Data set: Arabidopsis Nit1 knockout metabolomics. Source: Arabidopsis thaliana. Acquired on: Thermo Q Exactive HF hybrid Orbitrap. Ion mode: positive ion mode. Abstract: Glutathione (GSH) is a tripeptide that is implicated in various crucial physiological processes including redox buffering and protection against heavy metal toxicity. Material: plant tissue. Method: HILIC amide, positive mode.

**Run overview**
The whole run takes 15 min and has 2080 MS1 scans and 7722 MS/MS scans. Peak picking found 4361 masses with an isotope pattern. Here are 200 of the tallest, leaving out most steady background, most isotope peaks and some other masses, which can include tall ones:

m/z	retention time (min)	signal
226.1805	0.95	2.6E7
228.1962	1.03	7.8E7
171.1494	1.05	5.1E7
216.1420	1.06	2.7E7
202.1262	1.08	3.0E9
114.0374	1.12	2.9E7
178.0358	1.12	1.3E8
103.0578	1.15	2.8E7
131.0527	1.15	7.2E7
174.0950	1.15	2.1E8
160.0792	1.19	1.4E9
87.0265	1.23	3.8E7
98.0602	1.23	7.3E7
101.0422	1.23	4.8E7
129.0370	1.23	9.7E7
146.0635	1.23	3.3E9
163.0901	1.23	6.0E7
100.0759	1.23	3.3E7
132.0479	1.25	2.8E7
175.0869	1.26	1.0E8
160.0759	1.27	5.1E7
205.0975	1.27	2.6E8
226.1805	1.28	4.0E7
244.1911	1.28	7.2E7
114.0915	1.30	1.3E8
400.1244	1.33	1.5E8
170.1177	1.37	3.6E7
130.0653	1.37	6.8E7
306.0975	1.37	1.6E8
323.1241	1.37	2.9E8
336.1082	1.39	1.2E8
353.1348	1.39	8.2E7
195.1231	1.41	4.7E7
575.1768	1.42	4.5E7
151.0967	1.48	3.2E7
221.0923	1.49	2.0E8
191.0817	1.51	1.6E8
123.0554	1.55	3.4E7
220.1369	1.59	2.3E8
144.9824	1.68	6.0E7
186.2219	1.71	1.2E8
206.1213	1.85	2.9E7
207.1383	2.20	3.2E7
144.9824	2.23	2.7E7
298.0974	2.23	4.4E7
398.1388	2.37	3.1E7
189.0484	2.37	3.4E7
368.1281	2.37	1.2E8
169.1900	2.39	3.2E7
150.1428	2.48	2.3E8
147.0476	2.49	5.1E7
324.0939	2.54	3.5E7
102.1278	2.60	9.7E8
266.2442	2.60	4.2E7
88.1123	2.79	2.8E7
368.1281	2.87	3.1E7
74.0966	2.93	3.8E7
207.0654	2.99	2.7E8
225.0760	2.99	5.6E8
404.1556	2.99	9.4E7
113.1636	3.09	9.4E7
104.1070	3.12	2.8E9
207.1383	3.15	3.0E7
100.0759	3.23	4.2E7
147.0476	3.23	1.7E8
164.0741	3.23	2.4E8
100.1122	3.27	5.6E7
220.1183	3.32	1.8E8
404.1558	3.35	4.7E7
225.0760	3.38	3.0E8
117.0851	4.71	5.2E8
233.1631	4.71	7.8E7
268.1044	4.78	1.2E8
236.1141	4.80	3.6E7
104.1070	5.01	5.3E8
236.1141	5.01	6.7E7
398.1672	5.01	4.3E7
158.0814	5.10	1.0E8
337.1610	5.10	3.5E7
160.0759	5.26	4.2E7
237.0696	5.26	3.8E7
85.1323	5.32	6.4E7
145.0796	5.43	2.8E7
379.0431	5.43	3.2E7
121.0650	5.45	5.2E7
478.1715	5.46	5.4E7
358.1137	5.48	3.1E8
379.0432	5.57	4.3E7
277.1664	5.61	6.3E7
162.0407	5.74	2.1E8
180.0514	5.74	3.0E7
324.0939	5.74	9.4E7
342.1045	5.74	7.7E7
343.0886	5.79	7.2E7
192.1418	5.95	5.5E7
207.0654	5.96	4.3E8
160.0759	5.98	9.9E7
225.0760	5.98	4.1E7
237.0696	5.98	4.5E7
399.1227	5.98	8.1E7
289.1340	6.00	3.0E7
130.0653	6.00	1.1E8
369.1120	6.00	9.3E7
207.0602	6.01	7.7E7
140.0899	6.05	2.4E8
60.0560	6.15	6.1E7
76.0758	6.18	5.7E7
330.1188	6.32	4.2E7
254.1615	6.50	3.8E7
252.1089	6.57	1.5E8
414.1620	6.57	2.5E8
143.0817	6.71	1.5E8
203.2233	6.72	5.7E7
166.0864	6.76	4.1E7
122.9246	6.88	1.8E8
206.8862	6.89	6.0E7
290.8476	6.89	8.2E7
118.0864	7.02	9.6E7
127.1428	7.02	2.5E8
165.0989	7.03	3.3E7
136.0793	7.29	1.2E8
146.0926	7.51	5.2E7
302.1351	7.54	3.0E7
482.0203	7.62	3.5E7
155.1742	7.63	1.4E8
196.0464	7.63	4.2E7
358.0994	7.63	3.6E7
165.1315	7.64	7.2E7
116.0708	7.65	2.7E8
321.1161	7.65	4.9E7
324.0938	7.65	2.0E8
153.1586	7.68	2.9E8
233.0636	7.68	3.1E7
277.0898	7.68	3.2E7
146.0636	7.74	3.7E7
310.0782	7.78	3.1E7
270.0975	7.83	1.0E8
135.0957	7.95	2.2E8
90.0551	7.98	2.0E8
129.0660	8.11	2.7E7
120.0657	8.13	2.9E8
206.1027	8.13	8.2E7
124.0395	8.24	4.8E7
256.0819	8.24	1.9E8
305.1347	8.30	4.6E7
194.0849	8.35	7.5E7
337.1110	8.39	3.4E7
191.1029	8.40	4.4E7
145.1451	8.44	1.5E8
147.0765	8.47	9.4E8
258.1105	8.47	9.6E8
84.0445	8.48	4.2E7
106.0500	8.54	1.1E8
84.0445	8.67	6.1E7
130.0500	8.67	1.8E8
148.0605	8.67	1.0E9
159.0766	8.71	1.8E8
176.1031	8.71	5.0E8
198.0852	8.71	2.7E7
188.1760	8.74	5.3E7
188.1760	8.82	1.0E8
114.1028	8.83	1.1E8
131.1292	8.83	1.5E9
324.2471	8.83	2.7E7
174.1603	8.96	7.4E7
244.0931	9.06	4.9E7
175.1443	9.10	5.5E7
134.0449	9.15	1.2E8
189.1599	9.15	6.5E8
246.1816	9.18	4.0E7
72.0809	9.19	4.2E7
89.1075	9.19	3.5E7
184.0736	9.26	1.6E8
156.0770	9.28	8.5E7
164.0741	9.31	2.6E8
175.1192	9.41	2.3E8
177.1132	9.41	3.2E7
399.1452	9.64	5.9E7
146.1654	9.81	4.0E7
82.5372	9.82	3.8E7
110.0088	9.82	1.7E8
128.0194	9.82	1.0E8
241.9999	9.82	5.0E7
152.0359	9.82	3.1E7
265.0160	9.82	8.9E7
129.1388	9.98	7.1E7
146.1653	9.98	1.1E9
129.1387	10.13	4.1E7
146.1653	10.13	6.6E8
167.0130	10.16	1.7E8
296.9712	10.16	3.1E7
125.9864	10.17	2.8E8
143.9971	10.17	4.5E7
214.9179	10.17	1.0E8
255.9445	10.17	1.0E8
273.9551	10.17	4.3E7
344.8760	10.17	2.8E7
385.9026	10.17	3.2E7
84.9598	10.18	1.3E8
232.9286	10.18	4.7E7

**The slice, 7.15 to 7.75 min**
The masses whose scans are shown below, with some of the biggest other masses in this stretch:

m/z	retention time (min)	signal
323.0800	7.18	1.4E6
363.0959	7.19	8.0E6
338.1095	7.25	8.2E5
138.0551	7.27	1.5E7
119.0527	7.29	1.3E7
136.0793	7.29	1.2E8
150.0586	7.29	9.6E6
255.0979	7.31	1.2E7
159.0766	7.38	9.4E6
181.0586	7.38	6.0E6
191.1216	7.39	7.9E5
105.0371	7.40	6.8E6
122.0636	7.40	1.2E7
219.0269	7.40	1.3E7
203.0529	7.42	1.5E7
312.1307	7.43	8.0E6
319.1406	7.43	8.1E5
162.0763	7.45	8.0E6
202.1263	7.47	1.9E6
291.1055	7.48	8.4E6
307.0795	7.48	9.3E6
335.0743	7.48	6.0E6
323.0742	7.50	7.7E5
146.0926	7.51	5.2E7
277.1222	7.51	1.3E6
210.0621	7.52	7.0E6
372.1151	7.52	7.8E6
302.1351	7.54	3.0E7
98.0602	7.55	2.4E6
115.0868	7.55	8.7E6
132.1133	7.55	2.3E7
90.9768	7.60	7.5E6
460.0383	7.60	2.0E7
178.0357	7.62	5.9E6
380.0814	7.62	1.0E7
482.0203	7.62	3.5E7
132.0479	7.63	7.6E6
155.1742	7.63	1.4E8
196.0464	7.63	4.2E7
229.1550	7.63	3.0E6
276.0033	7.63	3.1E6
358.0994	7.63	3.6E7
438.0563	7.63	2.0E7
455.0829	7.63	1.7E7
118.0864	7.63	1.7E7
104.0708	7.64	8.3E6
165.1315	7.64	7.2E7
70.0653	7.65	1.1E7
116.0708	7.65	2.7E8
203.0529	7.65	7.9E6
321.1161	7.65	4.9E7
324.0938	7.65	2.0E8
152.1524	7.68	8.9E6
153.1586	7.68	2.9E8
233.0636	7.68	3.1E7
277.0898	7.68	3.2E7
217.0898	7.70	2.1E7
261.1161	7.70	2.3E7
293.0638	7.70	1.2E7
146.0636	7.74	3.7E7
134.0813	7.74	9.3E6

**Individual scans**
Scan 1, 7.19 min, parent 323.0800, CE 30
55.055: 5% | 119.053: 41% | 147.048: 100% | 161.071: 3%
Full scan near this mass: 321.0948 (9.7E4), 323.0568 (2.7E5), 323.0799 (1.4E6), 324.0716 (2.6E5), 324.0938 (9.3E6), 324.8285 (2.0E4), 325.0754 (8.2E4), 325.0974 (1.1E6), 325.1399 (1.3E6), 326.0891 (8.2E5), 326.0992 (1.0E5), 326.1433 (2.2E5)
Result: Formula C12H18O8S ([M+H]+), rings plus double bonds: 4. No structure assigned.
Peak assignments: 147.048 C6H11O2S+; 119.053 C5H11OS+; 55.055 C4H7+

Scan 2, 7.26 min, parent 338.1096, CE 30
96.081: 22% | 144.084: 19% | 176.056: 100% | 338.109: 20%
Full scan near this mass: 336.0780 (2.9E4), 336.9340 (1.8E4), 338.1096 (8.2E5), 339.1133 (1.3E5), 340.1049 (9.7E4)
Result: Composition C13H24NO5S2+; not identified further. Likely class: Organooxygen compounds.
Peak assignments: 338.109 C13H24NO5S2+ precursor; 176.056 C7H14NS2+; 144.084 C7H14NS+; 96.081 C6H10N+

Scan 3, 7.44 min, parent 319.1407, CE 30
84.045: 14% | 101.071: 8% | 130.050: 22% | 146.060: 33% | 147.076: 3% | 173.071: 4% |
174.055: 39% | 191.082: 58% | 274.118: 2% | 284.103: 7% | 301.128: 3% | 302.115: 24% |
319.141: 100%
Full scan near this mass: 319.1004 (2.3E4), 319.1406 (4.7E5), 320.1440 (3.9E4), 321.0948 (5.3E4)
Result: Composition C15H19N4O4+; not identified further.
Peak assignments: 319.141 C15H19N4O4+ precursor; 284.103 C15H14N3O3+ (loss of H2O + NH3); 191.082 C10H11N2O2+; 174.055 C10H8NO2+; 173.071 C10H9N2O+; 147.076 C5H11N2O3+; 146.060 C9H8NO+; 130.050 C5H8NO3+; 101.071 C4H9N2O+; 84.045 C4H6NO+

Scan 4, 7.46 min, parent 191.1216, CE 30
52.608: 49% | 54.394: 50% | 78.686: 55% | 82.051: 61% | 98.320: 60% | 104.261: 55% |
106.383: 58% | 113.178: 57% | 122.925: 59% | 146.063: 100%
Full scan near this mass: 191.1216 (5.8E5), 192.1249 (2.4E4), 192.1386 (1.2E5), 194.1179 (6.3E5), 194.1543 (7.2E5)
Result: Composition C8H19N2OS+; not identified further. Another ion of the same compound would help confirm this. Much of the strong signal is not assigned to this ion.

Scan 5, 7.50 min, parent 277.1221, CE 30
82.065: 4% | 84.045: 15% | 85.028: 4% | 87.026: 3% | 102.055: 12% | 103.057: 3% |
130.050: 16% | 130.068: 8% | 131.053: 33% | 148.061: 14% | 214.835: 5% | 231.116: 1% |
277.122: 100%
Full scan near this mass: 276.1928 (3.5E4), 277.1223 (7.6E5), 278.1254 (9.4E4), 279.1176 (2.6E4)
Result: Likely formula C11H20N2O4S ([M+H]+, ion C11H21N2O4S+). Likely class: Carboxylic acids and derivatives.
Peak assignments: 277.122 C11H21N2O4S+ precursor; 148.061 C5H10NO4+; 131.053 C6H11OS+; 130.068 C6H12NS+; 130.050 C5H8NO3+; 102.055 C4H8NO2+; 87.026 C4H7S+; 85.028 C4H5O2+; 84.045 C4H6NO+; 82.065 C5H8N+

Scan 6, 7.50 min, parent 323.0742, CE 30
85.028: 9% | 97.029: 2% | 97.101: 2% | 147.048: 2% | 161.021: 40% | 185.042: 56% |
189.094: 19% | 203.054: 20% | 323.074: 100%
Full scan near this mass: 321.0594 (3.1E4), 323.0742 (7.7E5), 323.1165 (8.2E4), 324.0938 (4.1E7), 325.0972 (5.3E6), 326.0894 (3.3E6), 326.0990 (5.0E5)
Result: Likely formula C13H16O8 ([M+Na]+, ion C13H16NaO8+). Likely class: Organooxygen compounds.
Structure candidates for C13H16O8 [M+Na]+, most likely first: Benzoic acid + 1O, O-Hex, O=C(O)c1ccccc1OC1OC(CO)C(O)C(O)C1O, p=10%; glucosyl salicylate, O=C(OC1OC(CO)C(O)C(O)C1O)c1ccccc1O, p=7%; not listed, p=83%
Peak assignments: 323.074 C13H16NaO8+ precursor; 203.054 C6H12NaO6+; 185.042 C6H10NaO5+; 161.021 C7H6NaO3+; 97.029 C5H5O2+; 85.028 C4H5O2+

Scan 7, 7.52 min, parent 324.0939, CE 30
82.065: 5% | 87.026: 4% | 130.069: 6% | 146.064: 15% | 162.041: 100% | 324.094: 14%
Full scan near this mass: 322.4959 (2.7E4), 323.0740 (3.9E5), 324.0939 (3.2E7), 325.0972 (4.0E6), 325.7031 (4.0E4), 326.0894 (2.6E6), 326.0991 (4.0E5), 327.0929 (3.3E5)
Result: Tentative composition C12H22NO5S2+.
Peak assignments: 324.094 C12H22NO5S2+ precursor; 162.041 C6H12NS2+; 146.064 C6H12NOS+; 130.069 C6H12NS+; 87.026 C4H7S+; 82.065 C5H8N+

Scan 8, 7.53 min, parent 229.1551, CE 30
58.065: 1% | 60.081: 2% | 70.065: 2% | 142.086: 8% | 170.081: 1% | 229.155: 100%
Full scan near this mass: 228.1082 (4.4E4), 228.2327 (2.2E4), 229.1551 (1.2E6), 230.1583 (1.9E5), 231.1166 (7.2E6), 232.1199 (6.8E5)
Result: Likely formula C11H20N2O3 ([M+H]+, ion C11H21N2O3+). Likely class: Carboxylic acids and derivatives.
Peak assignments: 229.155 C11H21N2O3+ precursor; 170.081 C8H12NO3+ (loss of C3H9N); 142.086 C7H12NO2+ (loss of C4H9NO); 70.065 C4H8N+; 60.081 C3H10N+; 58.065 C3H8N+

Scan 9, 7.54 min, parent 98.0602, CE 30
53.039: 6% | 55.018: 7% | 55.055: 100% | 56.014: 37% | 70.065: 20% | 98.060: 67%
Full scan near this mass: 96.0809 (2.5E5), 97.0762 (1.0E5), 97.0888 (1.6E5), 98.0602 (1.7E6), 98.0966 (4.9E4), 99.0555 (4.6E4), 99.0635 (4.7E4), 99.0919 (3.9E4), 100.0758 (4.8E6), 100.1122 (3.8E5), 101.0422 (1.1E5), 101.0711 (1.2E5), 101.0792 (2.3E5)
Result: Composition C5H8NO+; not identified further.
Peak assignments: 98.060 C5H8NO+ precursor; 70.065 C4H8N+ (loss of CO); 56.014 C2H2NO+ (loss of C3H6); 55.055 C4H7+ (loss of HNCO); 55.018 C3H3O+ (loss of C2H5N); 53.039 C4H5+ (loss of CH3NO)

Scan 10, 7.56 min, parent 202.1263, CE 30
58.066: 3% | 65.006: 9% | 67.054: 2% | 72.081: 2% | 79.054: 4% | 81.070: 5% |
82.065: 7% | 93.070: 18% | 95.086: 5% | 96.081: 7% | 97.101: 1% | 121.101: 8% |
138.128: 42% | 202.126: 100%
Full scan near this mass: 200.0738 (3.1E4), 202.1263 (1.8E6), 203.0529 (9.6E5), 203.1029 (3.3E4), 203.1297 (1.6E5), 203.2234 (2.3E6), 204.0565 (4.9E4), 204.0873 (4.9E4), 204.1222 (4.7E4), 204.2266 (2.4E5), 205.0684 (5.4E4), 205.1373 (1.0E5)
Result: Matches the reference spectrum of 9-methanesulfinylnonanenitrile. Formula C10H19NOS, ion [M+H]+, structure CS(=O)CCCCCCCCC#N. Compound class: Organosulfur compounds > Sulfoxides.
Peak assignments: 202.126 C10H20NOS+ precursor; 138.128 C9H16N+ (loss of CH4OS); 121.101 C9H13+; 96.081 C6H10N+; 95.086 C7H11+; 93.070 C7H9+; 82.065 C5H8N+; 81.070 C6H9+; 79.054 C6H7+

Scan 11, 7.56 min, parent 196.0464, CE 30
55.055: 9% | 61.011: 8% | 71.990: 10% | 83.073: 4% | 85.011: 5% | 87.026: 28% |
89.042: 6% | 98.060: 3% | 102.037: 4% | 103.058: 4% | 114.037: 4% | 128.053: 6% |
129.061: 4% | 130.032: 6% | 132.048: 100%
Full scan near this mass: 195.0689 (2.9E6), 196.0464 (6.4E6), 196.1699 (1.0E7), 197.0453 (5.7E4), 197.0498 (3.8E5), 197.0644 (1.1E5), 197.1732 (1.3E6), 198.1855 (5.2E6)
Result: Likely formula C6H13NO2S2 ([M+H]+, ion C6H14NO2S2+).
Peak assignments: 132.048 C5H10NOS+ (loss of CH4OS); 130.032 C5H8NOS+; 128.053 C6H10NS+; 114.037 C5H8NS+; 103.058 C5H11S+ (loss of CH3NO2S); 89.042 C4H9S+; 87.026 C4H7S+; 85.011 C4H5S+; 71.990 C2H2NS+; 61.011 C2H5S+; 55.055 C4H7+

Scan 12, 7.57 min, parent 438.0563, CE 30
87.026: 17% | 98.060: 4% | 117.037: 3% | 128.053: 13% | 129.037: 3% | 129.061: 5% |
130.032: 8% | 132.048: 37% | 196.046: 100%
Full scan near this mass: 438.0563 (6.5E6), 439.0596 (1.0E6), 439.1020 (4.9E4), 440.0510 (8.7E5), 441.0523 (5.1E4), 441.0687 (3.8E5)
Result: C12H23NO10S3, seen as [M+H]+. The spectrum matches Glucoraphanin, CS(=O)CCCCC(=NOS(=O)(=O)O)SC1OC(CO)C(O)C(O)C1O (MSI level 2). Class: Organic oxygen compounds / Organooxygen compounds.
Peak assignments: 132.048 C5H10NOS+; 130.032 C5H8NOS+; 129.037 C6H9OS+; 128.053 C6H10NS+; 117.037 C5H9OS+; 98.060 C5H8NO+; 87.026 C4H7S+

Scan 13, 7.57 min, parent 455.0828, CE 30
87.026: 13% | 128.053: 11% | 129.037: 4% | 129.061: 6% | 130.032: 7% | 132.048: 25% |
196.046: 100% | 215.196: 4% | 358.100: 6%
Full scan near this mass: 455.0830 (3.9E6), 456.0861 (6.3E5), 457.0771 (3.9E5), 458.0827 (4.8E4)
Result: Appears at about the same time as scan 12, and together they fit one molecule, C12H23NO10S3, as [M+H]+ there and [M+NH4]+ here. Glucoraphanin, C12H23NO10S3, [M+NH4]+, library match (level 2). SMILES CS(=O)CCCCC(=NOS(=O)(=O)O)SC1OC(CO)C(O)C(O)C1O. Class: Organic oxygen compounds > Organooxygen compounds.
Peak assignments: 358.100 C12H24NO7S2+ (loss of H3NO3S); 132.048 C5H10NOS+; 130.032 C5H8NOS+; 129.037 C6H9OS+; 128.053 C6H10NS+; 87.026 C4H7S+

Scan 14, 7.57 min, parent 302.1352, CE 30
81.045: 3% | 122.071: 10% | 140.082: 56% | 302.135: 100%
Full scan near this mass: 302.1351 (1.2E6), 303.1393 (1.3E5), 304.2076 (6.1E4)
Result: Likely formula C12H19N3O6 ([M+H]+, ion C12H20N3O6+).
Structure candidates for C12H19N3O6 [M+H]+, most likely first: Cc1ncc(COC2OC(CO)C(O)C(O)C2O)c(N)n1 (in silico), p=16%; not listed, p=84%
Peak assignments: 302.135 C12H20N3O6+ precursor; 140.082 C6H10N3O+; 122.071 C6H8N3+; 81.045 C4H5N2+

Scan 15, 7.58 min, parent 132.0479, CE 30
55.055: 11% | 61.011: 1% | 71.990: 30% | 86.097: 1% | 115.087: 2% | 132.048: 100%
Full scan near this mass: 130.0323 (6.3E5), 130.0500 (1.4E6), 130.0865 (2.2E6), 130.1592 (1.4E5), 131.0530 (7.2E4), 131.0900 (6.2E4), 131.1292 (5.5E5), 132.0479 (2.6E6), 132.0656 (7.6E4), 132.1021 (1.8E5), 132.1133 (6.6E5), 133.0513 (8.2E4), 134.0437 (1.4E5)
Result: Elutes with scan 12, whose fragments include this mass, so it may be a piece broken off in the ion source. Going by this scan only: Composition C5H10NOS+; not identified further. Likely class: Isothiocyanates. Possibly formed in the source.
Peak assignments: 132.048 C5H10NOS+ precursor; 71.990 C2H2NS+ (loss of C3H8O); 61.011 C2H5S+ (loss of C3H5NO); 55.055 C4H7+ (loss of CH3NOS)

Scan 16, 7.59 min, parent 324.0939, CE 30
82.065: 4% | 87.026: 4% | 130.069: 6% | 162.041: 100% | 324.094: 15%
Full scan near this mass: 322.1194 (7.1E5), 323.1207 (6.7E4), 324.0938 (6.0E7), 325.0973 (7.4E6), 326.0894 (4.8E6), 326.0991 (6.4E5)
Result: Tentative composition C12H22NO5S2+.
Peak assignments: 324.094 C12H22NO5S2+ precursor; 162.041 C6H12NS2+; 130.069 C6H12NS+; 87.026 C4H7S+; 82.065 C5H8N+

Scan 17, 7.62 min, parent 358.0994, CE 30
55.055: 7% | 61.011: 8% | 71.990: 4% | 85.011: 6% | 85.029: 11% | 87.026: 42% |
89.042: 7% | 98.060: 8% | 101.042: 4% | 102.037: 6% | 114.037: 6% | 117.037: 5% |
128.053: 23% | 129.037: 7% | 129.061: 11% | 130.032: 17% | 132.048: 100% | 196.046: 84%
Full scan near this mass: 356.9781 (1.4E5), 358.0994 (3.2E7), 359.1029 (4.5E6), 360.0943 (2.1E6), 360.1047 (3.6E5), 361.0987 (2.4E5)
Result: Tentatively CS(=O)CCCCC(=NO)SC1OC(CO)C(O)C(O)C1O or a related isomer (C12H23NO7S2, [M+H]+). Likely class: Organooxygen compounds.
Structure candidates for C12H23NO7S2 [M+H]+, most likely first: CS(=O)CCCCC(=NO)SC1OC(CO)C(O)C(O)C1O, p=40%; not listed, p=60%
Peak assignments: 196.046 C6H14NO2S2+; 132.048 C5H10NOS+; 130.032 C5H8NOS+; 129.037 C6H9OS+; 128.053 C6H10NS+; 117.037 C5H9OS+; 114.037 C5H8NS+; 102.037 C4H8NS+; 101.042 C5H9S+; 98.060 C5H8NO+; 89.042 C4H9S+; 87.026 C4H7S+; 85.029 C4H5O2+; 85.011 C4H5S+; 71.990 C2H2NS+; 61.011 C2H5S+; 55.055 C4H7+

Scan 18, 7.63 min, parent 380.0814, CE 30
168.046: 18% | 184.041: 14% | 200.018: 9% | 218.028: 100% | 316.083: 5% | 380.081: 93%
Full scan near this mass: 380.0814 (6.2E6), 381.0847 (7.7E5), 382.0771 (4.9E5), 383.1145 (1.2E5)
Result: Appears at about the same time as scan 17, and the two masses fit one molecule, C12H23NO7S2, as [M+H]+ there and [M+Na]+ here. That would make the ion C12H23NNaO7S2+.
Structure candidates for C12H23NO7S2 [M+Na]+, most likely first: CS(=O)CCCCC(=NO)SC1OC(CO)C(O)C(O)C1O, p=47%; not listed, p=53%
Peak assignments: 380.081 C12H23NNaO7S2+ precursor; 316.083 C11H19NNaO6S+ (loss of CH4OS); 218.028 C6H13NNaO2S2+; 200.018 C6H11NNaOS2+; 184.041 C6H11NNaO2S+

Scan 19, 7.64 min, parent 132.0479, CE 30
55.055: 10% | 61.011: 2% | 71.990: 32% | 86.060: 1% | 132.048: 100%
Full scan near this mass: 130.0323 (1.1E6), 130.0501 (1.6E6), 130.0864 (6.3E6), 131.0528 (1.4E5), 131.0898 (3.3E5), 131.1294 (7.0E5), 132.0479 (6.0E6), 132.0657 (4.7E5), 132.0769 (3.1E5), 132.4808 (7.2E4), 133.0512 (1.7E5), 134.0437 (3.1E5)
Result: Comes out with scan 12, whose fragments include this mass, so it may be a piece formed before the scan. Without that clue: Composition C5H10NOS+; not identified further. Likely class: Isothiocyanates. Possibly formed in the source.
Peak assignments: 132.048 C5H10NOS+ precursor; 71.990 C2H2NS+ (loss of C3H8O); 61.011 C2H5S+ (loss of C3H5NO); 55.055 C4H7+ (loss of CH3NOS)

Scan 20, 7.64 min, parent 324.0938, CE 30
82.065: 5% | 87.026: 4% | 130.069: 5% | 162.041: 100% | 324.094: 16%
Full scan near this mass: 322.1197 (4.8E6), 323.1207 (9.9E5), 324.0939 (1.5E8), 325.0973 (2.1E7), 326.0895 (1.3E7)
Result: Tentative composition C12H22NO5S2+.
Peak assignments: 324.094 C12H22NO5S2+ precursor; 162.041 C6H12NS2+; 130.069 C6H12NS+; 82.065 C5H8N+

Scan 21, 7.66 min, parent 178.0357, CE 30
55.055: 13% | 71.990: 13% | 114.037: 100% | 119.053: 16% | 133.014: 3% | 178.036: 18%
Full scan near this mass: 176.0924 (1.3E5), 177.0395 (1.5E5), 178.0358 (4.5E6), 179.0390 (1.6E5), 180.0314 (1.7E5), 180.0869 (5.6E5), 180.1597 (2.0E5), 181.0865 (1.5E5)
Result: [M+H]+ of sulforaphane (C6H11NOS2); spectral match. CS(=O)CCCCN=C=S No standard was run, so an isomer is possible. Belongs to Organosulfur compounds / Sulfoxides.
Peak assignments: 178.036 C6H12NOS2+ precursor; 119.053 C5H11OS+ (loss of CHNS); 114.037 C5H8NS+ (loss of CH4OS); 71.990 C2H2NS+; 55.055 C4H7+

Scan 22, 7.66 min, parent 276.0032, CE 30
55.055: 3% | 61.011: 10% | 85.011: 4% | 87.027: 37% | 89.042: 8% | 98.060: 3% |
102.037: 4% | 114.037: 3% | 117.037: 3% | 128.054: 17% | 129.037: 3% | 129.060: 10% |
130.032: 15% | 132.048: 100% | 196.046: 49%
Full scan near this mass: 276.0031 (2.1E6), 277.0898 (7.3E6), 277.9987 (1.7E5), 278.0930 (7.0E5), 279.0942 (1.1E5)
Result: Likely formula C6H13NO5S3 ([M+H]+, ion C6H14NO5S3+).
Structure candidates for C6H13NO5S3 [M+H]+, most likely first: (5-methylsulfinylpentanethioylamino) hydrogen sulfate, CS(=O)CCCCC(S)=NOS(=O)(=O)O, p=21%; not listed, p=79%
Peak assignments: 196.046 C6H14NO2S2+ (loss of SO3); 132.048 C5H10NOS+; 130.032 C5H8NOS+; 128.054 C6H10NS+; 89.042 C4H9S+; 87.027 C4H7S+; 85.011 C4H5S+; 61.011 C2H5S+

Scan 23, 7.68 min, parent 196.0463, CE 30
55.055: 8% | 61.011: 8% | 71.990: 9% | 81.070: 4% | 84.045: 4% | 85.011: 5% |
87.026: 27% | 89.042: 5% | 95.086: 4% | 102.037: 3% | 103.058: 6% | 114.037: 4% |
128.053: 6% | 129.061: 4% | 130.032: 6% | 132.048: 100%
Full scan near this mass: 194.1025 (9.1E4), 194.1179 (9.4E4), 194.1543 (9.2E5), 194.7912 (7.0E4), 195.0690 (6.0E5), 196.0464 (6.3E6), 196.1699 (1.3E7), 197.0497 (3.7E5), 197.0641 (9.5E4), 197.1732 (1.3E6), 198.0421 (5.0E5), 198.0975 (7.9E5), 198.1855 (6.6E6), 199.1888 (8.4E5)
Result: Elutes with scan 17, whose fragments include this mass, so it may be a piece broken off in the ion source. Without that clue: Likely formula C6H13NO2S2 ([M+H]+, ion C6H14NO2S2+).
Peak assignments: 132.048 C5H10NOS+ (loss of CH4OS); 130.032 C5H8NOS+; 128.053 C6H10NS+; 114.037 C5H8NS+; 103.058 C5H11S+ (loss of CH3NO2S); 89.042 C4H9S+; 87.026 C4H7S+; 85.011 C4H5S+; 84.045 C4H6NO+; 71.990 C2H2NS+; 61.011 C2H5S+; 55.055 C4H7+

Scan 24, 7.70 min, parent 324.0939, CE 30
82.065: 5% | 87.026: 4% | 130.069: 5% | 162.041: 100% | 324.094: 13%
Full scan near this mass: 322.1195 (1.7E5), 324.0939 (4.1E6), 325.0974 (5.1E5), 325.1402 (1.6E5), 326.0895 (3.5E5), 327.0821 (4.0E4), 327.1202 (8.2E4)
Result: Tentative composition C12H22NO5S2+.
Peak assignments: 324.094 C12H22NO5S2+ precursor; 162.041 C6H12NS2+; 130.069 C6H12NS+; 87.026 C4H7S+; 82.065 C5H8N+

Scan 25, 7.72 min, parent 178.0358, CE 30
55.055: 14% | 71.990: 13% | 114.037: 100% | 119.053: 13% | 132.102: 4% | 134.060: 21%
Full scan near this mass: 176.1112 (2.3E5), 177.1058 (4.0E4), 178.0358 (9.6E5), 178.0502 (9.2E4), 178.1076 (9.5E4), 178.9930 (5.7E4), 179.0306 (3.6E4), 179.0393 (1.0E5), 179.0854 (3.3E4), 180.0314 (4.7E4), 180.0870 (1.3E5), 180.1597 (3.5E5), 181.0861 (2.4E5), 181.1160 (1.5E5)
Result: Neutral formula C6H11NOS2 ([M+H]+); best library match sulforaphane, SMILES C(CCN=C=S)CS(C)=O. Isomers are not excluded. Compound class: Organosulfur compounds / Sulfoxides.
Peak assignments: 119.053 C5H11OS+ (loss of CHNS); 114.037 C5H8NS+ (loss of CH4OS); 71.990 C2H2NS+; 55.055 C4H7+

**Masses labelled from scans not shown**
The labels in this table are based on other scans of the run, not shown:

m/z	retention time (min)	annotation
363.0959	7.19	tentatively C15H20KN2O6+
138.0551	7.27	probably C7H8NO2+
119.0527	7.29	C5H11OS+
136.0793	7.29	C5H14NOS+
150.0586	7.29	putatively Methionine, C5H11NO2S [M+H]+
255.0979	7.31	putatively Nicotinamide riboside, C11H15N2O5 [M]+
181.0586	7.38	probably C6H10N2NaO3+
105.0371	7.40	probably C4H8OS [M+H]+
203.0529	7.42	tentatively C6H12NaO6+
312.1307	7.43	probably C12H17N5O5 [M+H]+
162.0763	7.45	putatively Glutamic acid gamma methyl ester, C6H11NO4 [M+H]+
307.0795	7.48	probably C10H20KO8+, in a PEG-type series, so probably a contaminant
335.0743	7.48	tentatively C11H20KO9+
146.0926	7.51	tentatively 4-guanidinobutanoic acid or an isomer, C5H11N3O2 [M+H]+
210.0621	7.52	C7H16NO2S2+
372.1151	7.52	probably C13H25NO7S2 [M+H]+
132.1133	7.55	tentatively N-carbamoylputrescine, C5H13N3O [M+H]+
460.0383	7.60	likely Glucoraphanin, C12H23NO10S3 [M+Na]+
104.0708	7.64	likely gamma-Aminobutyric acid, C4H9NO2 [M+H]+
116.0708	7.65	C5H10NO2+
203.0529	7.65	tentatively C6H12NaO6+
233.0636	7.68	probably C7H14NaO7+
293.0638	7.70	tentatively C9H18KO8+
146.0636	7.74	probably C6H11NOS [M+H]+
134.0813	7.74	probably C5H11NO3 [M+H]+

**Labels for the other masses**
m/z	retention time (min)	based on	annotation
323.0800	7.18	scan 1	probably C12H18O8S [M+H]+
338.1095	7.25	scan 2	C13H24NO5S2+
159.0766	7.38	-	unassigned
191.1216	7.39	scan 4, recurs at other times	probably C8H19N2OS+ (the spectrum may be mixed) (perhaps background, or a peak's tail)
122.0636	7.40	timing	probably [M+NH4]+ of the molecule that gives 105.0371 (C4H8OS)
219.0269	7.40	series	probably a PEG-type polymer or detergent, one of a series with steps of C2H4O
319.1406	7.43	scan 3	C15H19N4O4+
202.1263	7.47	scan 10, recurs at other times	putatively 9-methanesulfinylnonanenitrile, C10H19NOS [M+H]+ (perhaps background, or a peak's tail)
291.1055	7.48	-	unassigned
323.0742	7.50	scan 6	probably C13H16O8 [M+Na]+
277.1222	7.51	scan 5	probably C11H20N2O4S [M+H]+
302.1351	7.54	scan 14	probably C12H19N3O6 [M+H]+
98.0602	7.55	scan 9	C5H8NO+
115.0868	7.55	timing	probably [M+H-NH3]+ of the molecule that gives 132.1133 (tentatively N-carbamoylputrescine)
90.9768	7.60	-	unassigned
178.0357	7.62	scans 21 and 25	putatively sulforaphane, C6H11NOS2 [M+H]+
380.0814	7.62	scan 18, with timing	probably [M+Na]+ of the molecule that gives 358.0994 (tentatively CS(=O)CCCCC(=NO)SC1OC(CO)C(O)C(O)C1O or an isomer)
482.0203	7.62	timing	probably [M+2Na-H]+ of the molecule that gives 438.0563 (putatively Glucoraphanin)
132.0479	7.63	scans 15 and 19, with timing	C5H10NOS+, probably an in-source fragment of the molecule that gives 438.0563 (putatively Glucoraphanin)
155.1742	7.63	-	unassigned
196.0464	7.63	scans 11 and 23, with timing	C6H14NO2S2+, probably an in-source fragment of the molecule that gives 358.0994 (tentatively CS(=O)CCCCC(=NO)SC1OC(CO)C(O)C(O)C1O or an isomer)
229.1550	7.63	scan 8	probably C11H20N2O3 [M+H]+
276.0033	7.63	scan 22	probably C6H13NO5S3 [M+H]+
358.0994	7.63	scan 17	tentatively CS(=O)CCCCC(=NO)SC1OC(CO)C(O)C(O)C1O or an isomer, C12H23NO7S2 [M+H]+
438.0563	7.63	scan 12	putatively Glucoraphanin, C12H23NO10S3 [M+H]+
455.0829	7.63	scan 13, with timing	probably [M+NH4]+ of the molecule that gives 438.0563 (putatively Glucoraphanin)
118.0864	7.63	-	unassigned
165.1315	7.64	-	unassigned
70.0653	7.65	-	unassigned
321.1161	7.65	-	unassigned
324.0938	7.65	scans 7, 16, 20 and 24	tentatively C12H22NO5S2+
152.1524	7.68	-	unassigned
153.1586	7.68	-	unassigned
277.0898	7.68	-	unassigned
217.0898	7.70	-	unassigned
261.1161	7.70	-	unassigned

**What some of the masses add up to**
- At 7.40 min, 2 masses probably come from one molecule, C4H8OS: 105.0371 [M+H]+ and 122.0636 [M+NH4]+.
- At 7.55 min, 2 masses probably come from one molecule, tentatively N-carbamoylputrescine (C5H13N3O): 132.1133 [M+H]+ and 115.0868 [M+H-NH3]+.
- At 7.63 min, 4 masses probably come from one molecule, putatively Glucoraphanin (C12H23NO10S3): 438.0563 [M+H]+, 455.0829 [M+NH4]+, 482.0203 [M+2Na-H]+ and 132.0479 fragment.
- At 7.63 min, 3 masses probably come from one molecule, tentatively CS(=O)CCCCC(=NO)SC1OC(CO)C(O)C(O)C1O or an isomer (C12H23NO7S2): 358.0994 [M+H]+, 380.0814 [M+Na]+ and 196.0464 fragment.